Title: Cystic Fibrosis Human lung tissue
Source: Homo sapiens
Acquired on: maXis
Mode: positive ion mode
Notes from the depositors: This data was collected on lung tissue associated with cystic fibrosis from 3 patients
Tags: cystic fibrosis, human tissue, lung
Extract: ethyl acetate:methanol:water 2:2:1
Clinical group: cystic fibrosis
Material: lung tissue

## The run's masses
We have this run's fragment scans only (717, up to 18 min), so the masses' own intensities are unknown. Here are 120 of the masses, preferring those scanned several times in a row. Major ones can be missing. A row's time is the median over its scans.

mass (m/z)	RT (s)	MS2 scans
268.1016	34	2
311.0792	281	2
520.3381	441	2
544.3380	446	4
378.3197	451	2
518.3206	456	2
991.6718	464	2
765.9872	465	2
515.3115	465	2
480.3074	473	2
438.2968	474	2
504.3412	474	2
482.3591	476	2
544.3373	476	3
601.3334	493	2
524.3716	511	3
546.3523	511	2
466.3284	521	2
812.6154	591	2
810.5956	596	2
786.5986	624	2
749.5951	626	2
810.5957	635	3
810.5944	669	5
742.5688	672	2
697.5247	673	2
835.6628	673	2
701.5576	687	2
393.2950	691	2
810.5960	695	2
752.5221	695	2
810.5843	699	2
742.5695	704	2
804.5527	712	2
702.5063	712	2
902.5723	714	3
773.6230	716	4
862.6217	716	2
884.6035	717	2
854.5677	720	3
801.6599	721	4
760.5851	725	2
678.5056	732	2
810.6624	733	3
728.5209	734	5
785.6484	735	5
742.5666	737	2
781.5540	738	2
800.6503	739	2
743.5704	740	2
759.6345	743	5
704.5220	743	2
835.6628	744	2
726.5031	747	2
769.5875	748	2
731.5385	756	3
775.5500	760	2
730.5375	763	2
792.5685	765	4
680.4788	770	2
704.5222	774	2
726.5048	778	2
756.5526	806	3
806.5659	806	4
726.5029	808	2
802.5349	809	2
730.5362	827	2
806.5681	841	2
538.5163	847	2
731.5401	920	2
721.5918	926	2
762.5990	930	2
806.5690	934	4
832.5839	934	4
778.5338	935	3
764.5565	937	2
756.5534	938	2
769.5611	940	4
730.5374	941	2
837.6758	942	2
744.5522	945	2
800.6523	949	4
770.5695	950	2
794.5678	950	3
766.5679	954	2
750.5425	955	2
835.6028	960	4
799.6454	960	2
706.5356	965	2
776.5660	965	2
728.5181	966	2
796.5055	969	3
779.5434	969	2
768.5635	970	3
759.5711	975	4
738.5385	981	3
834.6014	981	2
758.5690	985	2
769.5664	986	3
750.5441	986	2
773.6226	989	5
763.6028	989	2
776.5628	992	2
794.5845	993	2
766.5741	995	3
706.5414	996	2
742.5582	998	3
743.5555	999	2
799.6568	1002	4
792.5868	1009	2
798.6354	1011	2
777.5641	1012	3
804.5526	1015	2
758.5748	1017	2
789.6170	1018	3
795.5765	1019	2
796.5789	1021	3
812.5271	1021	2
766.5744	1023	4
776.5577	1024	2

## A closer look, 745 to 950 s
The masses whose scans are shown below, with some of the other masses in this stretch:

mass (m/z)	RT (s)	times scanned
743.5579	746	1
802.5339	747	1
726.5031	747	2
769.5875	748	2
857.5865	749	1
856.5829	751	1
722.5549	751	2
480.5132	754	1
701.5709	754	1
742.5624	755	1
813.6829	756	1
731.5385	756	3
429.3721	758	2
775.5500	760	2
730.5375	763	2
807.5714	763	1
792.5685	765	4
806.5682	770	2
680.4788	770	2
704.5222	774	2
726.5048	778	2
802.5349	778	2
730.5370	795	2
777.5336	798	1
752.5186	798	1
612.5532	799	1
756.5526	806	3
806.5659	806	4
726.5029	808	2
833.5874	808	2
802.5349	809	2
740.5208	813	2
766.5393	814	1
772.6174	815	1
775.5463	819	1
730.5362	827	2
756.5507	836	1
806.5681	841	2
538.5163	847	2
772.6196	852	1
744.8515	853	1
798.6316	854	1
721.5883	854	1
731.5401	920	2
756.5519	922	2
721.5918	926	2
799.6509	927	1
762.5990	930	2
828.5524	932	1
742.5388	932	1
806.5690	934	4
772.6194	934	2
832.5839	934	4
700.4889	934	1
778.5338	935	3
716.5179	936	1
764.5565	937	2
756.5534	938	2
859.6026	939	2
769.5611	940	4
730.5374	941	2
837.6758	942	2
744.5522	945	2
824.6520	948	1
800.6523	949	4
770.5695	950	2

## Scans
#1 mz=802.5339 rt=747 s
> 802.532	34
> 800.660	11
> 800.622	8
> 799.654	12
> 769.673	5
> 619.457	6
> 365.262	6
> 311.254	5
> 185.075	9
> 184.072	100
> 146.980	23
The ion is C44H78NNaO8P+. Class: Glycerophospholipids. This ion alone may not settle the call.
Peak formulas, by exact mass: m/z 311.254 C17H36NaO3+; m/z 802.532 precursor

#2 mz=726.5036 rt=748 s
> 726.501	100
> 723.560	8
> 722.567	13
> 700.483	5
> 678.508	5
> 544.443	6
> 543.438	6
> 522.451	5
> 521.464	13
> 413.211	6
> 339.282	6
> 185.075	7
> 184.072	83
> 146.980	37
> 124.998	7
The ion is C38H74NNaO8P+. Class: Glycerophospholipids.
Peak formulas, by exact mass: m/z 700.483 C36H72NNaO8P+ loss of C2H2; m/z 726.501 precursor

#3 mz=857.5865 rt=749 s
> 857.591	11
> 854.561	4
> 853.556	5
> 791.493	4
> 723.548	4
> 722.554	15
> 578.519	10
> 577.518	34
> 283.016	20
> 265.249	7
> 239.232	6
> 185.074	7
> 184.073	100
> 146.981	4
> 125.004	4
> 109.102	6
Likely the lipid PC 42:9 (C50H82NO8P, [M+H]+). What was isolated is the M+1 isotope of that ion.

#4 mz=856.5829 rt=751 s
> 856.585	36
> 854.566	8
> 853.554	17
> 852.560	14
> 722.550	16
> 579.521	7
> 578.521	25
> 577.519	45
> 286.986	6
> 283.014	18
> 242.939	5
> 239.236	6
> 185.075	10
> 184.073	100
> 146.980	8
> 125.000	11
Likely formula C50H82NO8P ([M+H]+, ion C50H83NO8P+). Class: Glycerophospholipids.
Peak formulas, by exact mass: m/z 239.236 C16H31O+; m/z 283.014 C15H8O4P+; m/z 577.519 C37H69O4+; m/z 856.585 precursor

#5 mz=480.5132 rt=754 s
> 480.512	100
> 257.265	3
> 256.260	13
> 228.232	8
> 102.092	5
Tentative composition C32H66NO+.

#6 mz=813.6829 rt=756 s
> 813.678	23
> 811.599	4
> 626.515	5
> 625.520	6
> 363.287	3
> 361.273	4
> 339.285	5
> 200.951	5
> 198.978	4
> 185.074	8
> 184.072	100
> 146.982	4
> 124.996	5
Likely formula C47H93N2O6P ([M+H]+, ion C47H94N2O6P+). Class: Sphingolipids.

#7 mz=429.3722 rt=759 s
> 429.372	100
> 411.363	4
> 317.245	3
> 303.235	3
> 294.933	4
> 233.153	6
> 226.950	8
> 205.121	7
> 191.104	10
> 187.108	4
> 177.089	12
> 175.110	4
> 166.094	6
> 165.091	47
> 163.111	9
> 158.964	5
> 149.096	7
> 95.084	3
The ion is C29H49O2+.
Peak formulas, by exact mass: m/z 149.096 C10H13O+; m/z 163.111 C11H15O+; m/z 165.091 C10H13O2+; m/z 175.110 C12H15O+; m/z 177.089 C11H13O2+; m/z 205.121 C13H17O2+; m/z 233.153 C15H21O2+; m/z 317.245 C21H33O2+; m/z 411.363 C29H47O+ loss of H2O; m/z 429.372 precursor

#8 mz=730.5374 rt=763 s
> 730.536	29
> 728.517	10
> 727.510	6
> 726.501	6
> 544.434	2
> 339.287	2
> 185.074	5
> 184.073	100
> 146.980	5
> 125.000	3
Likely formula C40H76NO8P ([M+H]+, ion C40H77NO8P+). Class: Glycerophospholipids.

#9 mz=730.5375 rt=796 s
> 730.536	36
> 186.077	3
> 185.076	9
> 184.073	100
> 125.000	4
PC 32:2, C40H76NO8P, [M+H]+; phosphatidylcholine by its class-specific fragments. Only the total of carbons and double bonds is known.

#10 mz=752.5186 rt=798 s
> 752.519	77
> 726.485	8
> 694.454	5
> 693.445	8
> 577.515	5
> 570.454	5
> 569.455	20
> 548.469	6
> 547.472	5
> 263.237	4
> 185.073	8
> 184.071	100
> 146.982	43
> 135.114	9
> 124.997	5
Comes out with scan 9, and together they fit one molecule, C40H76NO8P, as [M+H]+ there and [M+Na]+ here. So this ion is probably C40H76NNaO8P+.
Peak formulas, by exact mass: m/z 263.237 C18H31O+; m/z 548.469 C34H62NO4+; m/z 693.445 C37H67NaO8P+ loss of C3H9N; m/z 752.519 precursor

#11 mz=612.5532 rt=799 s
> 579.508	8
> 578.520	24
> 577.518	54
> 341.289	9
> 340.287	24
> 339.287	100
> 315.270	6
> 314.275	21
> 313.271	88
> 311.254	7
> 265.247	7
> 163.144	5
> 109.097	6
The ion is C37H74NO5+. Class: Glycerolipids.
Peak formulas, by exact mass: m/z 313.271 C19H37O3+; m/z 315.270 C22H35O+; m/z 339.287 C21H39O3+; m/z 340.287 C20H38NO3+; m/z 577.518 C37H69O4+ loss of H2O + NH3

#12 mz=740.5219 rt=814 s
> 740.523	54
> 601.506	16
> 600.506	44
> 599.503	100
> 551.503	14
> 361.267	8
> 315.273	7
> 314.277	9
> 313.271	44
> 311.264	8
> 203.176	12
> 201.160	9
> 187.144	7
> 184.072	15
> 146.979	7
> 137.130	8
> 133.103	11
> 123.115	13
The ion is C41H75NO8P+. Class: Glycerophospholipids.
Peak formulas, by exact mass: m/z 313.271 C19H37O3+; m/z 551.503 C35H67O4+; m/z 599.503 C39H67O4+; m/z 740.523 precursor

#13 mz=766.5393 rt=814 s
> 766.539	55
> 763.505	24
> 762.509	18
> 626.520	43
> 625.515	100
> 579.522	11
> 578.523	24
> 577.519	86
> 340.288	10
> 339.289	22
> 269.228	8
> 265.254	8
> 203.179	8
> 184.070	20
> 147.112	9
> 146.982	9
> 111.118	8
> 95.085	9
Tentative composition C43H77NO8P+. A better scan would help confirm this.

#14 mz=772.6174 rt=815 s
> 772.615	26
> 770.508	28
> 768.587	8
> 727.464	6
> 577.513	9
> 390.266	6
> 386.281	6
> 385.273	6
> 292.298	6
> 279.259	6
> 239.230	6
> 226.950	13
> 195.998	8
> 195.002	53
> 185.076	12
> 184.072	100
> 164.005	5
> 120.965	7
Lipid: PC O-36:2 (C44H86NO7P, [M+H]+).
Peak formulas, by exact mass: m/z 292.298 C20H38N+; m/z 390.266 C23H36NO4+; m/z 772.615 precursor

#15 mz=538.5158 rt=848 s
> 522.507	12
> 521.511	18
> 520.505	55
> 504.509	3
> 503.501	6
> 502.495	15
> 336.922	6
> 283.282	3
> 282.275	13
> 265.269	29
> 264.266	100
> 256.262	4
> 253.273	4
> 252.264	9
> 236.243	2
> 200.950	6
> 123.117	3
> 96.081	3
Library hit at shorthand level: Cer 18:1;O2/16:0 | C34H67NO3 | [M+H]+. Class: ceramide.
Peak formulas, by exact mass: m/z 256.262 C16H34NO+; m/z 264.266 C18H34N+; m/z 502.495 C34H64NO+ loss of 2 H2O; m/z 520.505 C34H66NO2+ loss of H2O

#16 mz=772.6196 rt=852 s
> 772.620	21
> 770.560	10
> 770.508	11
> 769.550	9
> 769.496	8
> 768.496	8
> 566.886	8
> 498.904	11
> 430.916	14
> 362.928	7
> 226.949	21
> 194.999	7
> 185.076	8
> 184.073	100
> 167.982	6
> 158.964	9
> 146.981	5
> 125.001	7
Likely formula C44H86NO7P ([M+H]+, ion C44H87NO7P+). Class: Glycerophospholipids.

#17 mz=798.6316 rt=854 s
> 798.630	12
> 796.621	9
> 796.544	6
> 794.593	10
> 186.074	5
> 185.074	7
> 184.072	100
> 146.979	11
Likely formula C46H88NO7P ([M+H]+, ion C46H89NO7P+). Class: Glycerophospholipids.

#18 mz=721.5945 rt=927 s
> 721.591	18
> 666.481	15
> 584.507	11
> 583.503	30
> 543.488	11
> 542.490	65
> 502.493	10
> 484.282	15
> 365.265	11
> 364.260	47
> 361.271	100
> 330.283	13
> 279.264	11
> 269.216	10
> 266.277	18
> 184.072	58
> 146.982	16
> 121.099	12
Unknown.

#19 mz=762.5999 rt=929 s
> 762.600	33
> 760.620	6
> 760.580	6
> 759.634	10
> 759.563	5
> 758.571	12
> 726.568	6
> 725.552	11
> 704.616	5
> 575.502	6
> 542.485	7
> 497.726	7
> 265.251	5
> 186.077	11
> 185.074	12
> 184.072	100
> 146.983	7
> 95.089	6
Lipid PC 34:0 (C42H84NO8P, [M+H]+); chains and positions are not fixed.
Peak formulas, by exact mass: m/z 265.251 C18H33O+; m/z 762.600 precursor

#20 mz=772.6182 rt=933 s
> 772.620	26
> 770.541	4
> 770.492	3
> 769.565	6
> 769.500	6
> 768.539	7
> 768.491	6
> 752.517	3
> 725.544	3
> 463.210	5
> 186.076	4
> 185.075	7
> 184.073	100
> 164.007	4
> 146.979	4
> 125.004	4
Likely formula C44H86NO7P ([M+H]+, ion C44H87NO7P+). Class: Glycerophospholipids. A better scan would help confirm this.

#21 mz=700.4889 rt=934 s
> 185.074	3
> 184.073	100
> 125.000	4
Likely formula C38H70NO8P ([M+H]+, ion C38H71NO8P+). Class: Glycerophospholipids.

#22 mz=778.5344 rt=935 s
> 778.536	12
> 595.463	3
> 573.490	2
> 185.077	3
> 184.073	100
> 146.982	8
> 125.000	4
The ion is C42H78NNaO8P+. Class: Glycerophospholipids. This ion alone may not settle the call.

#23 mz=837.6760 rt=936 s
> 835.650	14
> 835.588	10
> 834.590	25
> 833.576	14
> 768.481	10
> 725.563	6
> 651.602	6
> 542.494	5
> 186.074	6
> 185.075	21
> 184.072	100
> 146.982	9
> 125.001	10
Tentative composition C47H95N2NaO6P+. This ion alone may not settle the call.

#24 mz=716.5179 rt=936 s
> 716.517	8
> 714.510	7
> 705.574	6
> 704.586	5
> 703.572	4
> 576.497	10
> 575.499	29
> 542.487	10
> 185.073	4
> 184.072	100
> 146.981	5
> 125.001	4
The ion is C39H75NO8P+. Class: Glycerophospholipids.
Peak formulas, by exact mass: m/z 575.499 C37H67O4+; m/z 576.497 C36H66NO4+

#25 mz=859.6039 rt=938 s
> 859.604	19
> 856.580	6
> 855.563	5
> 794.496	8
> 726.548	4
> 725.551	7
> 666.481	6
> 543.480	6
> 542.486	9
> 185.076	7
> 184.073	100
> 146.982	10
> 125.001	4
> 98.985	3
Likely the lipid PC 42:8 (C50H84NO8P, [M+H]+). What was isolated is the M+1 isotope of that ion.

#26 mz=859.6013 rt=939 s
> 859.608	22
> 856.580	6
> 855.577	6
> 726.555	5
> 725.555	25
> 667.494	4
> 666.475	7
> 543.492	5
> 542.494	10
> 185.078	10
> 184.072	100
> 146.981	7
Likely the lipid PC 42:8 (C50H84NO8P, [M+H]+). What was isolated is the M+1 isotope of that ion.

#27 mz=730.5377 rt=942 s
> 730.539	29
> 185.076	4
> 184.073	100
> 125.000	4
phosphatidylcholine; PC 32:2; C40H76NO8P; [M+H]+. Sum composition; the individual chains are not resolved.

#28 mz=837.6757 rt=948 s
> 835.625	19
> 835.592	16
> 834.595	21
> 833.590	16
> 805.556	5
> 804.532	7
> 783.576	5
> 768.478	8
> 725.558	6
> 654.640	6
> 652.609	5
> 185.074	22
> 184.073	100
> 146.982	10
Tentative composition C47H95N2NaO6P+. This ion alone may not settle the call.
Peak formulas, by exact mass: m/z 725.558 C39H79N2NaO6P+

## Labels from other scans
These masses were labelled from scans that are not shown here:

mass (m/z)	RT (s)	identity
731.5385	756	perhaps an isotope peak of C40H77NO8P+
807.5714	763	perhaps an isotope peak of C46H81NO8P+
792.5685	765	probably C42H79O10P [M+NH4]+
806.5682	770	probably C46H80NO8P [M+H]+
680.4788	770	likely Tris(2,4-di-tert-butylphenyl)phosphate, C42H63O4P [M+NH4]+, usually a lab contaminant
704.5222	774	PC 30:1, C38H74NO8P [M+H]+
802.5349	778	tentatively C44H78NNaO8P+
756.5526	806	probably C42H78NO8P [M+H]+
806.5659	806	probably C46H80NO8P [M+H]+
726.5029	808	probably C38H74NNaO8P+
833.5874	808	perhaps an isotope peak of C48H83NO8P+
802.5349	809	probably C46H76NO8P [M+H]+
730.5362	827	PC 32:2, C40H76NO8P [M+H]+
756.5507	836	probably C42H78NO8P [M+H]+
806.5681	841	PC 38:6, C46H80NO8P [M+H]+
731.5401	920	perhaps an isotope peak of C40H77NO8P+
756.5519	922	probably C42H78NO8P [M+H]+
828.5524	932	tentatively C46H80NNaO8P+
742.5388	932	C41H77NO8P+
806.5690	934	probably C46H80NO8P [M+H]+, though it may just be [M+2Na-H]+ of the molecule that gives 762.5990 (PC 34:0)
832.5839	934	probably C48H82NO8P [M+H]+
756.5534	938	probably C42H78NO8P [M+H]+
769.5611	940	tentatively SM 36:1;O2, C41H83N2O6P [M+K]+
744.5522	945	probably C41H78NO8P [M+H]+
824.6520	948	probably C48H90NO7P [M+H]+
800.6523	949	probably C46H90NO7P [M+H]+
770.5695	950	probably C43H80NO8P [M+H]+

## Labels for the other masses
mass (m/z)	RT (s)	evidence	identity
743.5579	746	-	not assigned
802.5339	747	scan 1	probably C44H78NNaO8P+
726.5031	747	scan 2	C38H74NNaO8P+
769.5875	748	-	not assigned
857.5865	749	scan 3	perhaps an isotope peak of C50H83NO8P+
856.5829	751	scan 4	probably C50H82NO8P [M+H]+
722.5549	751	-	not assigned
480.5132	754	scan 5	tentatively C32H66NO+
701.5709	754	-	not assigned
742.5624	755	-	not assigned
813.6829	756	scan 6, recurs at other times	probably C47H93N2O6P [M+H]+ (perhaps background, or a peak's tail)
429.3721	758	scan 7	C29H49O2+
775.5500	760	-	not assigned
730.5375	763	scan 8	probably C40H76NO8P [M+H]+
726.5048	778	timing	probably [M+Na]+ of the molecule that gives 704.5222 (PC 30:1)
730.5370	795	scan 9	PC 32:2, C40H76NO8P [M+H]+
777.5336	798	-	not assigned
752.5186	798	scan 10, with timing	probably [M+Na]+ of the molecule that gives 730.5370 (PC 32:2)
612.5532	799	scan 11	C37H74NO5+
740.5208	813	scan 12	C41H75NO8P+
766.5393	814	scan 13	tentatively C43H77NO8P+
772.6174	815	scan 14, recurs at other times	PC O-36:2, C44H86NO7P [M+H]+ (perhaps background, or a peak's tail)
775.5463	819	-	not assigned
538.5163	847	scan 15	putatively Cer 18:1;O2/16:0, C34H67NO3 [M+H]+
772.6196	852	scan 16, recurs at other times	probably C44H86NO7P [M+H]+ (perhaps background, or a peak's tail)
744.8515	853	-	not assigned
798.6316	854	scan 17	probably C46H88NO7P [M+H]+
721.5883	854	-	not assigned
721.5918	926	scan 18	not assigned
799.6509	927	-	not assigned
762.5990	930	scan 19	PC 34:0, C42H84NO8P [M+H]+
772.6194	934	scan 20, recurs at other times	probably C44H86NO7P [M+H]+ (perhaps background, or a peak's tail)
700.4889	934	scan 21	probably C38H70NO8P [M+H]+
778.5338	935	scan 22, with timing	probably [M+Na]+ of the molecule that gives 756.5534 (C42H78NO8P)
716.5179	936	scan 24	C39H75NO8P+
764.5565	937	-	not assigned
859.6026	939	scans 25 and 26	perhaps an isotope peak of C50H85NO8P+
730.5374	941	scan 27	PC 32:2, C40H76NO8P [M+H]+
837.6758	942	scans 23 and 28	tentatively C47H95N2NaO6P+

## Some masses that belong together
- At 774 s, 2 masses probably come from one molecule, PC 30:1 (C38H74NO8P): 704.5222 [M+H]+ and 726.5048 [M+Na]+.
- At 795 s, 2 masses probably come from one molecule, PC 32:2 (C40H76NO8P): 730.5370 [M+H]+ and 752.5186 [M+Na]+.
- At 938 s, 2 masses probably come from one molecule, C42H78NO8P: 756.5534 [M+H]+ and 778.5338 [M+Na]+.